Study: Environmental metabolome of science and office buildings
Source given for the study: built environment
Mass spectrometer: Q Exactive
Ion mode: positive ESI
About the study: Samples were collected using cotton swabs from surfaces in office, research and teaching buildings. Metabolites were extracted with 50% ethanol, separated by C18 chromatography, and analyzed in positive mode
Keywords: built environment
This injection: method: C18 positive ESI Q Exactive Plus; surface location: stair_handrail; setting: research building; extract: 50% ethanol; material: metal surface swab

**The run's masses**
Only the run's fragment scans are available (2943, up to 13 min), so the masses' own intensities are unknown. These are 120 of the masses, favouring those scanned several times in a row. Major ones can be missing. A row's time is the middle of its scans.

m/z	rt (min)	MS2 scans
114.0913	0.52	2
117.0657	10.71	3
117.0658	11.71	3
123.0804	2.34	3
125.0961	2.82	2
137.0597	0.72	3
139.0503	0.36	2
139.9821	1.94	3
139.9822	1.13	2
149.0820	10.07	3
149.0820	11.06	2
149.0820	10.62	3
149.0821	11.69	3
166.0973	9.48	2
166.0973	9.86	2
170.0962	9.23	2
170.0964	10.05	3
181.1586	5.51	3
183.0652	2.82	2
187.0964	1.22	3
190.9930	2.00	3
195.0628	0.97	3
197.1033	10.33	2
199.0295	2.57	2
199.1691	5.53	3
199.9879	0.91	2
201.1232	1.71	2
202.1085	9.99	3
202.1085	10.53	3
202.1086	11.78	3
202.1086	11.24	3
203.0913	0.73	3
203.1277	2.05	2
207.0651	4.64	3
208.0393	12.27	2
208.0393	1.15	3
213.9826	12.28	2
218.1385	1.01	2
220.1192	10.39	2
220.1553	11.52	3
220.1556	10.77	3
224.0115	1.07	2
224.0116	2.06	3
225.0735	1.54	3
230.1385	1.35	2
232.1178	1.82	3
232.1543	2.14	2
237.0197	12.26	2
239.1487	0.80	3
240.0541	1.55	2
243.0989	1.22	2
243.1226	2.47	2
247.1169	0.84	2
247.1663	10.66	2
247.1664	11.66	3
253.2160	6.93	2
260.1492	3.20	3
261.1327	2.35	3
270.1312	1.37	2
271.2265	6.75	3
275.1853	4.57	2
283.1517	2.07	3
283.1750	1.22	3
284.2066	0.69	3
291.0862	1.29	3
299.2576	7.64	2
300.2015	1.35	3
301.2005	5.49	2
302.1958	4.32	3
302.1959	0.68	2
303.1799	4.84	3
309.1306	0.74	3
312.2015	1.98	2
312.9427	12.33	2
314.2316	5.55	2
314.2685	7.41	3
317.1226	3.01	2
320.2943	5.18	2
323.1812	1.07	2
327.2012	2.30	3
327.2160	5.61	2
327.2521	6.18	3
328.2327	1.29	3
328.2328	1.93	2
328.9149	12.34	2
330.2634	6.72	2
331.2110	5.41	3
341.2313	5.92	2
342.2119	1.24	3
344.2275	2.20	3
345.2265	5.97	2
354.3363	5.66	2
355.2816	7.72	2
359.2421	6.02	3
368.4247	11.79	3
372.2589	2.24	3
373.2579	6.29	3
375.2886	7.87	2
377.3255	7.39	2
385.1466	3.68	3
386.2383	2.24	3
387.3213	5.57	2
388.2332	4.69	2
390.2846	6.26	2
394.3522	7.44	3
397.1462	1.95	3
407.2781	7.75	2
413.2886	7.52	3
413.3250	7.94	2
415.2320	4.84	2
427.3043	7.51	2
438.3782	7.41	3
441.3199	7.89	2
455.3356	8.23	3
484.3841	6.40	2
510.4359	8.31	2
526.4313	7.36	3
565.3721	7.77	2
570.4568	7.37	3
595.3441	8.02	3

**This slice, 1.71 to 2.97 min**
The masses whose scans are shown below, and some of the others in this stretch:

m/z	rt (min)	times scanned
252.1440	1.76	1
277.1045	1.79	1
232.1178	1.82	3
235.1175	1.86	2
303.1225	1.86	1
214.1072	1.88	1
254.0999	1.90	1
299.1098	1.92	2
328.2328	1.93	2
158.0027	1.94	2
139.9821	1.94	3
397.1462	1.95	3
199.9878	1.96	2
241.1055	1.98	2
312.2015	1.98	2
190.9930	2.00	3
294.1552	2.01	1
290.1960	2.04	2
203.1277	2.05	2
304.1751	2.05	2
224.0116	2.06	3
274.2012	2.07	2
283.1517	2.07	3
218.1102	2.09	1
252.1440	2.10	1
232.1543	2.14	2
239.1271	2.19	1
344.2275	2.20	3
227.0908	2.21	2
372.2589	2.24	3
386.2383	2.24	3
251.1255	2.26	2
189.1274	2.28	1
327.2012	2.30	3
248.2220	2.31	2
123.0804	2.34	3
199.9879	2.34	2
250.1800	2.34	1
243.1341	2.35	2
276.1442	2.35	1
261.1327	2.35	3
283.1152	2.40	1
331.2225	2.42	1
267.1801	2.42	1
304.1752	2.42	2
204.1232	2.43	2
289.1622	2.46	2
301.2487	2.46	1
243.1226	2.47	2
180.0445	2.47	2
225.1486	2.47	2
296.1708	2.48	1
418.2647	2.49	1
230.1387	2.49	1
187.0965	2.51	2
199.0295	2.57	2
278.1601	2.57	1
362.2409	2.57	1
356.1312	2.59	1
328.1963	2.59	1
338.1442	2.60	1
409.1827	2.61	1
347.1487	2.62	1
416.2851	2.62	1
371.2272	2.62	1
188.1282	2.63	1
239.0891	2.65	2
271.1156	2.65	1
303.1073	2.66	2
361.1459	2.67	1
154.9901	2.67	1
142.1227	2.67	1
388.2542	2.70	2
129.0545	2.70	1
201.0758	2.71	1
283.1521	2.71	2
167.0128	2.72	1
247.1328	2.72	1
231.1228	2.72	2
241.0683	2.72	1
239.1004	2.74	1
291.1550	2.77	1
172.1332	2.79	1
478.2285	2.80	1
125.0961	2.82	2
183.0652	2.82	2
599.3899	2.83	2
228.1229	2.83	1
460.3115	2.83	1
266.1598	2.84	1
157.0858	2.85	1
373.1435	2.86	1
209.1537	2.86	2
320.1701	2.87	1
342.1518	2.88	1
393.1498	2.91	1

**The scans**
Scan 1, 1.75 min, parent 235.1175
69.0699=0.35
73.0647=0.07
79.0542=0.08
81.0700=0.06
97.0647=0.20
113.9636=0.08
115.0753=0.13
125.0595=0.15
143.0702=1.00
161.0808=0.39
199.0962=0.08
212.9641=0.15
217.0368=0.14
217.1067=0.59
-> Ion C10H19O6+, likely [M+H]+ of C10H18O6; structure open. (p = 0.98).
Ranked candidates for C10H18O6 [M+H]+:
- 7-(2,3-dihydroxypropoxy)-7-oxoheptanoic acid, O=C(O)CCCCCC(=O)OCC(O)CO (in silico) 11%
- O=C(O)CCCCCC(=O)OC(CO)CO (in silico) 3%
- something else 86%
Annotated peaks:
- 69.0699 C5H9+
- 73.0647 C4H9O+
- 79.0542 C6H7+
- 81.0700 C6H9+
- 97.0647 C6H9O+
- 115.0753 C6H11O2+
- 125.0595 C7H9O2+
- 143.0702 C7H11O3+
- 161.0808 C7H13O4+
- 199.0962 C10H15O4+
- 217.1067 C10H17O5+

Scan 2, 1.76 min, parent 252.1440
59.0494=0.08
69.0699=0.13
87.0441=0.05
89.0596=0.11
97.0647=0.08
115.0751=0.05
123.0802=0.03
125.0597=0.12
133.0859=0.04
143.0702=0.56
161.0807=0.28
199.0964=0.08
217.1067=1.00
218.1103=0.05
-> Ion C10H22NO6+, likely [M+NH4]+ of C10H18O6; structure open. (p = 0.98). Likely class: Hydroxy acids and derivatives.
Ranked candidates for C10H18O6 [M+NH4]+:
- 7-(2,3-dihydroxypropoxy)-7-oxoheptanoic acid, O=C(O)CCCCCC(=O)OCC(O)CO (in silico) 13%
- O=C(O)CCCCCC(=O)OC(CO)CO (in silico) 5%
- something else 82%
Annotated peaks:
- 59.0494 C3H7O+
- 69.0699 C5H9+
- 87.0441 C4H7O2+
- 89.0596 C4H9O2+
- 97.0647 C6H9O+
- 115.0751 C6H11O2+
- 125.0597 C7H9O2+
- 143.0702 C7H11O3+
- 161.0807 C7H13O4+
- 199.0964 C10H15O4+
- 217.1067 C10H17O5+

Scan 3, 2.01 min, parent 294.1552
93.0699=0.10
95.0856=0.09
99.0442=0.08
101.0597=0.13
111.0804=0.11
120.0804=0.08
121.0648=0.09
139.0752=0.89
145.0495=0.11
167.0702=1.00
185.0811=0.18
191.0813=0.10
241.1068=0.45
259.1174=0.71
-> A weak lead: MG 9:2;O3, C12H20O7, [M+NH4]+. (p = 0.50).
Annotated peaks:
- 93.0699 C7H9+
- 95.0856 C7H11+
- 99.0442 C5H7O2+
- 101.0597 C5H9O2+
- 111.0804 C7H11O+
- 121.0648 C8H9O+
- 139.0752 C8H11O2+
- 145.0495 C6H9O4+
- 167.0702 C9H11O3+
- 185.0811 C9H13O4+
- 241.1068 C12H17O5+
- 259.1174 C12H19O6+

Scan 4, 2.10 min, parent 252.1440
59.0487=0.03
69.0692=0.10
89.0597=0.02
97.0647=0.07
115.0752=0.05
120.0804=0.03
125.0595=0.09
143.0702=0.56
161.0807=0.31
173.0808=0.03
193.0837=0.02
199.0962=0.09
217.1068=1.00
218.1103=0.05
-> Ion C10H22NO6+, likely [M+NH4]+ of C10H18O6; structure open. (p = 0.99). Likely class: Hydroxy acids and derivatives.
Ranked candidates for C10H18O6 [M+NH4]+:
- 7-(2,3-dihydroxypropoxy)-7-oxoheptanoic acid, O=C(O)CCCCCC(=O)OCC(O)CO (in silico) 13%
- O=C(O)CCCCCC(=O)OC(CO)CO (in silico) 5%
- something else 82%
Annotated peaks:
- 69.0692 C5H9+
- 97.0647 C6H9O+
- 115.0752 C6H11O2+
- 125.0595 C7H9O2+
- 143.0702 C7H11O3+
- 161.0807 C7H13O4+
- 199.0962 C10H15O4+
- 217.1068 C10H17O5+

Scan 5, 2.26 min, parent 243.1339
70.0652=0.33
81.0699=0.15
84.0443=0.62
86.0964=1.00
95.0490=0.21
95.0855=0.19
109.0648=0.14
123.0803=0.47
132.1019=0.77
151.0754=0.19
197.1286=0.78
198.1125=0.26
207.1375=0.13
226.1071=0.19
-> The ion is C11H19N2O4+. (p = 1.00).
Annotated peaks:
- 70.0652 C4H8N+
- 81.0699 C6H9+
- 84.0443 C4H6NO+
- 86.0964 C5H12N+
- 95.0490 C6H7O+
- 95.0855 C7H11+
- 109.0648 C7H9O+
- 123.0803 C8H11O+
- 132.1019 C6H14NO2+
- 151.0754 C9H11O2+
- 197.1286 C10H17N2O2+
- 198.1125 C10H16NO3+
- 226.1071 C11H16NO4+

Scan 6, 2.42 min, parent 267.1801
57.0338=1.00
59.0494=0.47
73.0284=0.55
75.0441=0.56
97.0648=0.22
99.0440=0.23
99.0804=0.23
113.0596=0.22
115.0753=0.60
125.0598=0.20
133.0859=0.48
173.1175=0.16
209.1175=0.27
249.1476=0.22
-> Ion C12H27O6+, likely [M+H]+ of C12H26O6; structure open. (p = 0.95).
Ranked candidates for C12H26O6 [M+H]+:
- 1-[2,3-bis(2-hydroxypropoxy)propoxy]propan-2-ol, CC(O)COCC(COCC(C)O)OCC(C)O 9%
- 3-[2,3-bis(3-hydroxypropoxy)propoxy]propan-1-ol, OCCCOCC(COCCCO)OCCCO 6%
- something else 85%
Annotated peaks:
- 57.0338 C3H5O+
- 59.0494 C3H7O+
- 73.0284 C3H5O2+
- 75.0441 C3H7O2+
- 97.0648 C6H9O+
- 99.0440 C5H7O2+
- 99.0804 C6H11O+
- 113.0596 C6H9O2+
- 115.0753 C6H11O2+
- 125.0598 C7H9O2+
- 133.0859 C6H13O3+
- 173.1175 C9H17O3+

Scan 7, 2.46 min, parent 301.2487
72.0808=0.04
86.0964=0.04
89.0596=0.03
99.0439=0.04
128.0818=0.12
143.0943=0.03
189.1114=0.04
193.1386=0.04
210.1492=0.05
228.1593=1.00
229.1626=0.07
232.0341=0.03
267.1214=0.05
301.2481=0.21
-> Tentative formulas, best first: C16H33N2O3+ 0.13. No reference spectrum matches.

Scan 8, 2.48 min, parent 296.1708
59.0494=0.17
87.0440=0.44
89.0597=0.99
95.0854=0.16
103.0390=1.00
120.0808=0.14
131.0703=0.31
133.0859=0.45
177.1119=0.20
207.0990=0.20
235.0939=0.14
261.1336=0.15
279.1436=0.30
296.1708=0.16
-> Ion C12H26NO7+, likely [M+NH4]+ of C12H22O7; structure open. (p = 0.74).
Ranked candidates for C12H22O7 [M+NH4]+:
- 1,4,7,10,13,16-hexaoxacyclooctadecan-2-one, O=C1COCCOCCOCCOCCOCCO1 41%
- something else 59%
Annotated peaks:
- 59.0494 C3H7O+
- 87.0440 C4H7O2+
- 89.0597 C4H9O2+
- 95.0854 C7H11+
- 103.0390 C4H7O3+
- 131.0703 C6H11O3+
- 133.0859 C6H13O3+
- 177.1119 C8H17O4+
- 261.1336 C12H21O6+
- 279.1436 C12H23O7+
- 296.1708 precursor

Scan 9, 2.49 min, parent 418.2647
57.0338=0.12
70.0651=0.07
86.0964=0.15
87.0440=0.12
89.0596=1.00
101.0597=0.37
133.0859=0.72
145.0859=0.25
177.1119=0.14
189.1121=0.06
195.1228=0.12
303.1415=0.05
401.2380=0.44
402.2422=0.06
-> Ion C17H40NO10+, likely [M+NH4]+ of C17H36O10; structure open. (p = 0.97).
Ranked candidates for C17H36O10 [M+NH4]+:
- OCCOCCOCCOCCOCCOCC(O)COCCOCCO (in silico) 8%
- OCCOCCOCCOCCOCC(O)COCCOCCOCCO (in silico) 7%
- something else 85%
Annotated peaks:
- 57.0338 C3H5O+
- 87.0440 C4H7O2+
- 89.0596 C4H9O2+
- 101.0597 C5H9O2+
- 133.0859 C6H13O3+
- 145.0859 C7H13O3+
- 177.1119 C8H17O4+
- 189.1121 C9H17O4+
- 195.1228 C8H19O5+
- 401.2380 C17H37O10+

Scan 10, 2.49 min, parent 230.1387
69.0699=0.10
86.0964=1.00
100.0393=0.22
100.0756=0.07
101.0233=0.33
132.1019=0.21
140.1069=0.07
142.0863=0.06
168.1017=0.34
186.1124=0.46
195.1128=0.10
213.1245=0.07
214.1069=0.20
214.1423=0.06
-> Ion C11H20NO4+, likely [M+H]+ of C11H19NO4; structure open. (p = 0.72).
Annotated peaks:
- 69.0699 C5H9+
- 86.0964 C5H12N+
- 100.0393 C4H6NO2+
- 100.0756 C5H10NO+
- 101.0233 C4H5O3+
- 132.1019 C6H14NO2+
- 140.1069 C8H14NO+
- 142.0863 C7H12NO2+
- 168.1017 C9H14NO2+
- 186.1124 C9H16NO3+
- 214.1069 C10H16NO4+

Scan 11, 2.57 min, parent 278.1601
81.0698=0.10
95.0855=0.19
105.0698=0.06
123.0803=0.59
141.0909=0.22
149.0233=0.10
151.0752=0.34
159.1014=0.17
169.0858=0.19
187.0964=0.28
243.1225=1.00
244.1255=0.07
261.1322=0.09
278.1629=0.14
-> Ion C12H24NO6+, likely [M+NH4]+ of C12H20O6; structure open. (p = 0.94).
Annotated peaks:
- 81.0698 C6H9+
- 95.0855 C7H11+
- 105.0698 C8H9+
- 123.0803 C8H11O+
- 141.0909 C8H13O2+
- 149.0233 C8H5O3+
- 151.0752 C9H11O2+
- 159.1014 C8H15O3+
- 169.0858 C9H13O3+
- 187.0964 C9H15O4+
- 243.1225 C12H19O5+
- 261.1322 C12H21O6+

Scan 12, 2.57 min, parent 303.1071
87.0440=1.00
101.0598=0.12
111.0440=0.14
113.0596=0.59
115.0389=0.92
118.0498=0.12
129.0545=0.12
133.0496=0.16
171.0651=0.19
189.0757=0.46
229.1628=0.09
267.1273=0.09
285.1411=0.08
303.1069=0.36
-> The ion is C13H19O8+. (p = 0.97).
Annotated peaks:
- 87.0440 C4H7O2+
- 101.0598 C5H9O2+
- 111.0440 C6H7O2+
- 113.0596 C6H9O2+
- 115.0389 C5H7O3+
- 129.0545 C6H9O3+
- 133.0496 C5H9O4+
- 171.0651 C8H11O4+
- 189.0757 C8H13O5+
- 303.1069 precursor

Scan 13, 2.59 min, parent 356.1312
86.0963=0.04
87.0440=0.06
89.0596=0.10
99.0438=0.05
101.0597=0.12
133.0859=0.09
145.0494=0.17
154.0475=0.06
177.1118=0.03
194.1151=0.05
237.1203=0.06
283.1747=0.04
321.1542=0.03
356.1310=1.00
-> Tentative formulas, best first: C14H23NNaO8+ 0.53. The first would be C14H23NO8 as [M+Na]+. Assuming C14H23NNaO8+: assigned ions: 194.1151 C9H17NNaO2+, 177.1118 C8H17O4+, 154.0475 C5H9NNaO3+, 145.0494 C6H9O4+, 133.0859 C6H13O3+, 101.0597 C5H9O2+, 99.0438 C5H7O2+, 89.0596 C4H9O2+, 87.0440 C4H7O2+, 86.0963 C5H12N+. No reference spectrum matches.

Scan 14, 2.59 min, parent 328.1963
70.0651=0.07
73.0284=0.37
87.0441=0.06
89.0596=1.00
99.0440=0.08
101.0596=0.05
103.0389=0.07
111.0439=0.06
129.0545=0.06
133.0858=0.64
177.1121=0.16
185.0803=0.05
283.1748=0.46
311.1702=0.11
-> The ion is C13H30NO8+. (p = 0.99). Likely class: Carboxylic acids and derivatives.
Annotated peaks:
- 73.0284 C3H5O2+
- 87.0441 C4H7O2+
- 89.0596 C4H9O2+
- 99.0440 C5H7O2+
- 101.0596 C5H9O2+
- 103.0389 C4H7O3+
- 111.0439 C6H7O2+
- 129.0545 C6H9O3+
- 133.0858 C6H13O3+
- 177.1121 C8H17O4+
- 283.1748 C12H27O7+
- 311.1702 C13H27O8+

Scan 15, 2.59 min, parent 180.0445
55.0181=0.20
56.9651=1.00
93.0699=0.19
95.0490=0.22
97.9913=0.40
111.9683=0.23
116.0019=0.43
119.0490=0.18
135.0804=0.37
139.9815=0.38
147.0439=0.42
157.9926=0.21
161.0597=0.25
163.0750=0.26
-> Small ions: 55.0181 C3H3O+. Formula: undetermined. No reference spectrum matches.

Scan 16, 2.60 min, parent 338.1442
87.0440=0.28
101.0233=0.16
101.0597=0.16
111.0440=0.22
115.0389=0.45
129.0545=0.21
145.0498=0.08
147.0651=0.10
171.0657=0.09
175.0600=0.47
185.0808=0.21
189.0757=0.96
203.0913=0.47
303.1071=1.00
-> Ion C13H24NO9+, likely [M+NH4]+ of C13H20O9; structure open. (p = 0.98).
Annotated peaks:
- 87.0440 C4H7O2+
- 101.0233 C4H5O3+
- 101.0597 C5H9O2+
- 111.0440 C6H7O2+
- 115.0389 C5H7O3+
- 129.0545 C6H9O3+
- 145.0498 C6H9O4+
- 147.0651 C6H11O4+
- 171.0657 C8H11O4+
- 175.0600 C7H11O5+
- 185.0808 C9H13O4+
- 189.0757 C8H13O5+
- 203.0913 C9H15O5+
- 303.1071 C13H19O8+

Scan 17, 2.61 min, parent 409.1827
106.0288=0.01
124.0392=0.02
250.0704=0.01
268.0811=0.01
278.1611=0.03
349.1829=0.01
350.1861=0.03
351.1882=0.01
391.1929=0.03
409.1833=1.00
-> Ion formula probably C16H34KO9+. Another ion of the same compound would help confirm this.

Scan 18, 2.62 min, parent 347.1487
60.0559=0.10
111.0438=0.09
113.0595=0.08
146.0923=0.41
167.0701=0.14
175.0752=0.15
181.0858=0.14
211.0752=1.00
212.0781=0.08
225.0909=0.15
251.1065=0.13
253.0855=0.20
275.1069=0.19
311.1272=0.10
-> [M+H]+ of C19H22O6; a weak lead is Oc1ccc2cc1-c1cc(ccc1O)CC(O)C(O)CC(O)C(O)C2 or something close to it. (p = 0.51).
Ranked candidates for C19H22O6 [M+H]+:
- Oc1ccc2cc1-c1cc(ccc1O)CC(O)C(O)CC(O)C(O)C2 35%
- Oc1ccc2cc1-c1cc(ccc1O)CC(O)C(O)C(O)CC(O)C2 8%
- something else 57%
Annotated peaks:
- 111.0438 C6H7O2+
- 113.0595 C6H9O2+
- 167.0701 C9H11O3+
- 175.0752 C11H11O2+
- 181.0858 C10H13O3+
- 211.0752 C14H11O2+
- 225.0909 C15H13O2+
- 251.1065 C17H15O2+
- 253.0855 C16H13O3+
- 275.1069 C19H15O2+
- 311.1272 C19H19O4+

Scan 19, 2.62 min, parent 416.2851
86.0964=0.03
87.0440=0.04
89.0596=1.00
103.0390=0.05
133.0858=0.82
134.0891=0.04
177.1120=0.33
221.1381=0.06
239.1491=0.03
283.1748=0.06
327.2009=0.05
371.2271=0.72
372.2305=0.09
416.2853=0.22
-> Ion C18H42NO9+, likely [M+NH4]+ of C18H38O9; structure open. (p = 0.84). Likely class: Organooxygen compounds.
Ranked candidates for C18H38O9 [M+NH4]+:
- 3,6,9,12,15,18,21,24-octaoxahexacosan-1-ol, CCOCCOCCOCCOCCOCCOCCOCCOCCO 41%
- something else 59%
Annotated peaks:
- 87.0440 C4H7O2+
- 89.0596 C4H9O2+
- 103.0390 C4H7O3+
- 133.0858 C6H13O3+
- 177.1120 C8H17O4+
- 221.1381 C10H21O5+
- 283.1748 C12H27O7+
- 327.2009 C14H31O8+
- 371.2271 C16H35O9+
- 416.2853 precursor

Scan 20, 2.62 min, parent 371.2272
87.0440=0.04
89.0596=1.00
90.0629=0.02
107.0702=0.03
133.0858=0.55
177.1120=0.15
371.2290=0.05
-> [M+H]+ of C16H34O9: Octaethylene glycol, OCCOCCOCCOCCOCCOCCOCCOCCO. (p = 0.92). Likely class: Organooxygen compounds.
Ranked candidates for C16H34O9 [M+H]+:
- Octaethylene glycol, OCCOCCOCCOCCOCCOCCOCCOCCO 92%
- something else 8%
Annotated peaks:
- 87.0440 C4H7O2+
- 89.0596 C4H9O2+ (*CCOCCO)
- 133.0858 C6H13O3+ (*CCOCCOCCO)
- 177.1120 C8H17O4+ (*CCOCCOCCOCCO)
- 371.2290 precursor

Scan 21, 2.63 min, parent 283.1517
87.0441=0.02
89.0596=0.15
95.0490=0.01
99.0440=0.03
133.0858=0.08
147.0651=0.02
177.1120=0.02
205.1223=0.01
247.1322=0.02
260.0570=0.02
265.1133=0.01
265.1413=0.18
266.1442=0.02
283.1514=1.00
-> Ion C13H24NaO5+, likely [M+Na]+ of C13H24O5; structure open. This scan alone may not settle the call. (p = 0.72).
Annotated peaks:
- 87.0441 C4H7O2+
- 89.0596 C4H9O2+
- 95.0490 C6H7O+
- 99.0440 C5H7O2+
- 133.0858 C6H13O3+
- 147.0651 C6H11O4+
- 177.1120 C8H17O4+
- 205.1223 C13H17O2+
- 265.1413 C13H22NaO4+
- 283.1514 precursor

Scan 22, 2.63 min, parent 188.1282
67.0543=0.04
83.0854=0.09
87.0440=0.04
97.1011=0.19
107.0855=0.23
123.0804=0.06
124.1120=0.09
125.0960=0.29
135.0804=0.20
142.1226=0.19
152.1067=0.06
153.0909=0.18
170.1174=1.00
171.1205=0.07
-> Tentatively 9-amino-9-oxononanoic acid, NC(=O)CCCCCCCC(=O)O (C9H17NO3, [M+H]+). (p = 0.52). Likely class: Fatty Acyls.
Ranked candidates for C9H17NO3 [M+H]+:
- 9-amino-9-oxononanoic acid, NC(=O)CCCCCCCC(=O)O 52%
- 8-amino-7-oxononanoic acid, CC(N)C(=O)CCCCCC(=O)O 7%
- 8-amino-2-methyl-8-oxooctanoic acid, CC(CCCCCC(N)=O)C(=O)O 5%
- something else 36%
Annotated peaks:
- 83.0854 C6H11+
- 97.1011 C7H13+
- 107.0855 C8H11+
- 123.0804 C8H11O+
- 124.1120 C8H14N+
- 125.0960 C8H13O+
- 135.0804 C9H11O+
- 142.1226 C8H16NO+
- 152.1067 C9H14NO+
- 153.0909 C9H13O2+
- 170.1174 C9H16NO2+

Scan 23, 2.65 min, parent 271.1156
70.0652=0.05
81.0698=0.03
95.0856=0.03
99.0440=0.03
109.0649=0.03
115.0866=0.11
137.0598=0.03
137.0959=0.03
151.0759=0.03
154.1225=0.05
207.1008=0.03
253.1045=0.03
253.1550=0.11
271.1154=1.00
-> Mass differences fit H2O to 253.1045, CH2O2 + H2O to 207.1008. Small ions: 137.0959 C9H13O+, 115.0866 C5H11N2O+, 109.0649 C7H9O+, 99.0440 C5H7O2+, 95.0856 C7H11+, 81.0698 C6H9+, 70.0652 C4H8N+. Formula: undetermined. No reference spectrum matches.

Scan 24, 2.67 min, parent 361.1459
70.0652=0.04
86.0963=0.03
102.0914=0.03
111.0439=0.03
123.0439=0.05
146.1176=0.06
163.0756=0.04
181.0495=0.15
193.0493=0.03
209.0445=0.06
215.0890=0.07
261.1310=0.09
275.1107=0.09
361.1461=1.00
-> Mass differences fit C6H10O4 to 215.0890. Small ions: 146.1176 C7H16NO2+, 123.0439 C7H7O2+, 111.0439 C6H7O2+, 102.0914 C5H12NO+, 86.0963 C5H12N+, 70.0652 C4H8N+. Formula: undetermined. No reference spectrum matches.

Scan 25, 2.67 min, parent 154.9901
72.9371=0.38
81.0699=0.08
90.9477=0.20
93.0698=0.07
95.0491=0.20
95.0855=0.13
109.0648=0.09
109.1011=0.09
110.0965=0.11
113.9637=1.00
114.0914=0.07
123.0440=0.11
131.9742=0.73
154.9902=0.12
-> Likely inorganic or metal-containing ion. (p = 0.80)

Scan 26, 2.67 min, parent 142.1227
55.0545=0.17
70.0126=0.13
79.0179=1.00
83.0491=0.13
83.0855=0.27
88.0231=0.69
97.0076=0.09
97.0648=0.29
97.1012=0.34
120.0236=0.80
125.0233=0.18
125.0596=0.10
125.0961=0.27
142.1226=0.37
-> The ion is C8H16NO+. This scan alone may not settle the call. Some main peaks are unassigned, so the spectrum may be mixed.

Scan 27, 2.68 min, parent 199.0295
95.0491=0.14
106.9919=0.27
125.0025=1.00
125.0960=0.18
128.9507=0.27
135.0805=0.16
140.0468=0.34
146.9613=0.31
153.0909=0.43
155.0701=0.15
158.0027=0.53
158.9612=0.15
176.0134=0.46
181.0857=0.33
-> Formula: undetermined. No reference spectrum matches.

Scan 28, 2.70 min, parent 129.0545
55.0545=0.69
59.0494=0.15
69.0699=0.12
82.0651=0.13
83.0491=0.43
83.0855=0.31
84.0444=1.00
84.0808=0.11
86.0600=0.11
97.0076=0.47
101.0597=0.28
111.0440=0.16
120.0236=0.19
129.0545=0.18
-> Mass differences fit H2O to 111.0440, CO to 101.0597, CH2O2 to 83.0491, C2H2O3 to 55.0545. Small ions: 111.0440 C6H7O2+, 101.0597 C5H9O2+, 84.0444 C4H6NO+, 83.0491 C5H7O+, 69.0699 C5H9+, 59.0494 C3H7O+, 55.0545 C4H7+. Formula: undetermined. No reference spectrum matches.

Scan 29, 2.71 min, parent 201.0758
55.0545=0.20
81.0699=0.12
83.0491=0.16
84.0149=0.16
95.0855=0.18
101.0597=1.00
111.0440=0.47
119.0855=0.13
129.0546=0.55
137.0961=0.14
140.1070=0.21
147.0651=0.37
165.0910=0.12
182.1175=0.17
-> Ion formula probably C9H13O5+. (p = 0.82).
Annotated peaks:
- 55.0545 C4H7+
- 81.0699 C6H9+
- 83.0491 C5H7O+
- 95.0855 C7H11+
- 101.0597 C5H9O2+
- 111.0440 C6H7O2+
- 129.0546 C6H9O3+
- 147.0651 C6H11O4+

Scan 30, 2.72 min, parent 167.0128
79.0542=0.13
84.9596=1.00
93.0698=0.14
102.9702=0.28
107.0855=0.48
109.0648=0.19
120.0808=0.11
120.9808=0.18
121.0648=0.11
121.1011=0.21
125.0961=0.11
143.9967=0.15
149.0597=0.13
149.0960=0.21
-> Likely inorganic or metal-containing ion. This scan alone may not settle the call. (p = 0.78)

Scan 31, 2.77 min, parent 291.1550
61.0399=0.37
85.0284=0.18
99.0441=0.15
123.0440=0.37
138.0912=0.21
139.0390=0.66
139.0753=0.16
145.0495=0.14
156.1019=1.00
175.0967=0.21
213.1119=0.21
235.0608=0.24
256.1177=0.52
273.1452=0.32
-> Ion formula probably C12H23N2O6+. (p = 0.63).
Annotated peaks:
- 85.0284 C4H5O2+
- 99.0441 C5H7O2+
- 123.0440 C7H7O2+
- 138.0912 C8H12NO+
- 139.0390 C7H7O3+
- 139.0753 C8H11O2+
- 145.0495 C6H9O4+
- 156.1019 C8H14NO2+
- 175.0967 C8H15O4+
- 213.1119 C11H17O4+
- 256.1177 C12H18NO5+
- 273.1452 C12H21N2O5+

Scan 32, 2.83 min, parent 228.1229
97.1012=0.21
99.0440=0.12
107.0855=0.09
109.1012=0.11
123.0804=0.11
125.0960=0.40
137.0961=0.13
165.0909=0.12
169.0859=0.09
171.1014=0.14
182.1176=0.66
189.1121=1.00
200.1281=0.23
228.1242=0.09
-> The ion is C11H18NO4+. (p = 0.99).
Annotated peaks:
- 97.1012 C7H13+
- 99.0440 C5H7O2+
- 107.0855 C8H11+
- 109.1012 C8H13+
- 123.0804 C8H11O+
- 125.0960 C8H13O+
- 137.0961 C9H13O+
- 165.0909 C10H13O2+
- 169.0859 C9H13O3+
- 171.1014 C9H15O3+
- 182.1176 C10H16NO2+
- 189.1121 C9H17O4+
- 200.1281 C10H18NO3+
- 228.1242 precursor

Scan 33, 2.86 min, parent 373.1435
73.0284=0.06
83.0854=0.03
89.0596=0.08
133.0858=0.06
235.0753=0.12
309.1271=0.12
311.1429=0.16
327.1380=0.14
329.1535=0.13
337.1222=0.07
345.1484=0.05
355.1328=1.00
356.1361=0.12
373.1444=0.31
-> The ion is best explained as C24H21O4+.
Annotated peaks:
- 73.0284 C3H5O2+
- 235.0753 C16H11O2+
- 309.1271 C23H17O+
- 311.1429 C23H19O+
- 327.1380 C23H19O2+
- 329.1535 C23H21O2+
- 337.1222 C24H17O2+
- 345.1484 C23H21O3+
- 355.1328 C24H19O3+
- 373.1444 precursor

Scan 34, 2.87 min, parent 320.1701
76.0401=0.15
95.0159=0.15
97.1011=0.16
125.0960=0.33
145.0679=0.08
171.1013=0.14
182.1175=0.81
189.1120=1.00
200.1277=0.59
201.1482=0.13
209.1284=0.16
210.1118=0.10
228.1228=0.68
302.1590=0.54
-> Ion C14H26NO7+, likely [M+H]+ of C14H25NO7; structure open. (p = 1.00). Likely class: Carboxylic acids and derivatives.
Ranked candidates for C14H25NO7 [M+H]+:
- O=C(O)CNC(=O)CCCCCCCC(=O)OCC(O)CO (in silico) 18%
- something else 82%
Annotated peaks:
- 76.0401 C2H6NO2+
- 97.1011 C7H13+
- 125.0960 C8H13O+
- 171.1013 C9H15O3+
- 182.1175 C10H16NO2+
- 189.1120 C9H17O4+
- 200.1277 C10H18NO3+
- 201.1482 C11H21O3+
- 210.1118 C11H16NO3+
- 228.1228 C11H18NO4+
- 302.1590 C14H24NO6+

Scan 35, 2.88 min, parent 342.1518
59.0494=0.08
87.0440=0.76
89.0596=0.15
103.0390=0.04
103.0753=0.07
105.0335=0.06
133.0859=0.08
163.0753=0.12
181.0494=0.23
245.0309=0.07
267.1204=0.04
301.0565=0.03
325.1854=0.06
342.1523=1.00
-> Elutes with scan 34, and the two masses fit one molecule, C14H25NO7, as [M+H]+ there and [M+Na]+ here. Without that clue: Small ions: 133.0859 C6H13O3+, 103.0753 C5H11O2+, 89.0596 C4H9O2+, 87.0440 C4H7O2+, 59.0494 C3H7O+. Formula: undetermined. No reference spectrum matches.

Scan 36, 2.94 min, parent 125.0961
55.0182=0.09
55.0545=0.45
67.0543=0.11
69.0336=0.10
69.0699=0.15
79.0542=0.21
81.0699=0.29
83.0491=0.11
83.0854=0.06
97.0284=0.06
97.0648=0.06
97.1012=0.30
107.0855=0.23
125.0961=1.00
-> The ion is C8H13O+. Possibly formed in the source. (p = 1.00).
Annotated peaks:
- 55.0182 C3H3O+
- 55.0545 C4H7+
- 67.0543 C5H7+
- 69.0336 C4H5O+
- 69.0699 C5H9+
- 79.0542 C6H7+
- 81.0699 C6H9+
- 83.0491 C5H7O+
- 83.0854 C6H11+
- 97.0648 C6H9O+
- 97.1012 C7H13+
- 107.0855 C8H11+
- 125.0961 precursor

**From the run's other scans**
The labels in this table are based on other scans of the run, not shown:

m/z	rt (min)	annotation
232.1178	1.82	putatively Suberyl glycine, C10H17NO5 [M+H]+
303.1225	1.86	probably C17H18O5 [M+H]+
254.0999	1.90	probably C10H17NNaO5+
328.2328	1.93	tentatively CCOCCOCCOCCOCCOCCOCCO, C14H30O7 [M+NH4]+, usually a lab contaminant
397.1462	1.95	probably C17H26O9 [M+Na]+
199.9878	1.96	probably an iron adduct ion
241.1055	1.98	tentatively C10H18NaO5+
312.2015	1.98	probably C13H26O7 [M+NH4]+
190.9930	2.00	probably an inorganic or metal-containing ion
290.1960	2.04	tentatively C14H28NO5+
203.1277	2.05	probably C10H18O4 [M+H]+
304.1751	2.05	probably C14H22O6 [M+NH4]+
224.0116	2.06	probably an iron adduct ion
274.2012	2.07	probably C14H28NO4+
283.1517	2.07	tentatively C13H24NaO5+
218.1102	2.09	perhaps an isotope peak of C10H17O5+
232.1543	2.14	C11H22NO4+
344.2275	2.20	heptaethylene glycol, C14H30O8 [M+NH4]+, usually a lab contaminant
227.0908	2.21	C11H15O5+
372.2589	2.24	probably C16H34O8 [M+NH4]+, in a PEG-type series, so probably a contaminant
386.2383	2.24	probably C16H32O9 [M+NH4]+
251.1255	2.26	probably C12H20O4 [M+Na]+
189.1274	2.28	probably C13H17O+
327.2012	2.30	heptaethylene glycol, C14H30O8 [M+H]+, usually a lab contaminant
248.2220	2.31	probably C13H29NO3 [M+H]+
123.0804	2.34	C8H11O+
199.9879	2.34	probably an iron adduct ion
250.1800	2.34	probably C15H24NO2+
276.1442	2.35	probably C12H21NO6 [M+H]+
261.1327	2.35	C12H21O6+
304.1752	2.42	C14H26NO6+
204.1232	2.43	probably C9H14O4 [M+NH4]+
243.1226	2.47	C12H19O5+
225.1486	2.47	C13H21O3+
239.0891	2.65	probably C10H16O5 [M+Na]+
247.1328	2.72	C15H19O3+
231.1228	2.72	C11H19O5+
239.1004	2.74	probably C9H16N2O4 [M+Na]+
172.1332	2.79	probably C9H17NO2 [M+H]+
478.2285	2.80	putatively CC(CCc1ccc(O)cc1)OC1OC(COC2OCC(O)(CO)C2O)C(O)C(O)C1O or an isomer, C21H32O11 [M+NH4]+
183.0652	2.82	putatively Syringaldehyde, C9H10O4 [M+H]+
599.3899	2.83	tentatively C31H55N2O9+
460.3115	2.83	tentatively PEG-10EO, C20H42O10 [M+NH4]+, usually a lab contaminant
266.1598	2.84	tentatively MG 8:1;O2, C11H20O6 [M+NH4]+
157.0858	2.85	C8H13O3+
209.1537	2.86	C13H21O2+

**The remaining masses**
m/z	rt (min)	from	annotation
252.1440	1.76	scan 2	probably C10H18O6 [M+NH4]+
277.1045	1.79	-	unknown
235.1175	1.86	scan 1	probably C10H18O6 [M+H]+
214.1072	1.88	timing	probably [M+H-H2O]+ of the molecule that gives 232.1178 (putatively Suberyl glycine)
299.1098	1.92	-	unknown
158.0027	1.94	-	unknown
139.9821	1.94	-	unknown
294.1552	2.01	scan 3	tentatively MG 9:2;O3, C12H20O7 [M+NH4]+
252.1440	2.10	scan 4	probably C10H18O6 [M+NH4]+
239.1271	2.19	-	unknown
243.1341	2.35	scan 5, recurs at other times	C11H19N2O4+ (perhaps background, or a peak's tail)
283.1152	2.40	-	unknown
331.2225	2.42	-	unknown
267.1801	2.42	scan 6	probably C12H26O6 [M+H]+
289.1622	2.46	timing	probably [M+Na]+ of the molecule that gives 267.1801 (C12H26O6)
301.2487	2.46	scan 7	unknown
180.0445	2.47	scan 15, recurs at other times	unknown (perhaps background, or a peak's tail)
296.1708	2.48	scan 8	probably C12H22O7 [M+NH4]+
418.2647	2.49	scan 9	probably C17H36O10 [M+NH4]+
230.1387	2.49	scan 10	probably C11H19NO4 [M+H]+
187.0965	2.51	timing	probably [M+H]+ of the molecule that gives 204.1232 (C9H14O4)
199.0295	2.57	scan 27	unknown
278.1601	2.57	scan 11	probably C12H20O6 [M+NH4]+
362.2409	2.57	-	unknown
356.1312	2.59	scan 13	unknown
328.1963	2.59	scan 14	C13H30NO8+
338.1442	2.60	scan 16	probably C13H20O9 [M+NH4]+
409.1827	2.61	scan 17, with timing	probably [M+K]+ of the molecule that gives 371.2272 (Octaethylene glycol), usually a lab contaminant
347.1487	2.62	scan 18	tentatively Oc1ccc2cc1-c1cc(ccc1O)CC(O)C(O)CC(O)C(O)C2 or an isomer, C19H22O6 [M+H]+
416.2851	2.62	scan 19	probably C18H38O9 [M+NH4]+, in a PEG-type series, so probably a contaminant
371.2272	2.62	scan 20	Octaethylene glycol, C16H34O9 [M+H]+, usually a lab contaminant
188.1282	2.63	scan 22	tentatively 9-amino-9-oxononanoic acid, C9H17NO3 [M+H]+
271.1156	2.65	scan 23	unknown
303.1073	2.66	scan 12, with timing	probably [M+H-H2O]+ of the molecule that gives 338.1442 (C13H20O9)
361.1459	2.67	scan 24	unknown
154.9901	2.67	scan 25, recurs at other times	probably an inorganic or metal-containing ion (perhaps background, or a peak's tail)
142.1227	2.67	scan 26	probably C8H16NO+ (the spectrum may be mixed)
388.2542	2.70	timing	probably [M+NH4]+ of the molecule that gives 371.2272 (Octaethylene glycol), usually a lab contaminant
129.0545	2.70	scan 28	unknown
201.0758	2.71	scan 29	tentatively C9H13O5+
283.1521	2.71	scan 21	probably C13H24O5 [M+Na]+
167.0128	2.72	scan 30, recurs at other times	probably an inorganic or metal-containing ion (perhaps background, or a peak's tail)
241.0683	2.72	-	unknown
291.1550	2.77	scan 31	tentatively C12H23N2O6+
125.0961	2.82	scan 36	C8H13O+
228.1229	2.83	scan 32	C11H18NO4+
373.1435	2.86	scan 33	C24H21O4+
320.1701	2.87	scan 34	probably C14H25NO7 [M+H]+
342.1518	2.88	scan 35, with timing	probably [M+Na]+ of the molecule that gives 320.1701 (C14H25NO7)
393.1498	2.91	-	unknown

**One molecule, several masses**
- At 1.82 min, 2 masses probably come from one molecule, putatively Suberyl glycine (C10H17NO5): 232.1178 [M+H]+ and 214.1072 [M+H-H2O]+.
- At 2.42 min, 2 masses probably come from one molecule, C12H26O6: 267.1801 [M+H]+ and 289.1622 [M+Na]+.
- At 2.43 min, 2 masses probably come from one molecule, C9H14O4: 204.1232 [M+NH4]+ and 187.0965 [M+H]+.
- At 2.60 min, 2 masses probably come from one molecule, C13H20O9: 338.1442 [M+NH4]+ and 303.1073 [M+H-H2O]+.
- At 2.62 min, 3 masses probably come from one molecule, Octaethylene glycol (C16H34O9), usually a lab contaminant: 371.2272 [M+H]+, 388.2542 [M+NH4]+ and 409.1827 [M+K]+.
- At 2.87 min, 2 masses probably come from one molecule, C14H25NO7: 320.1701 [M+H]+ and 342.1518 [M+Na]+.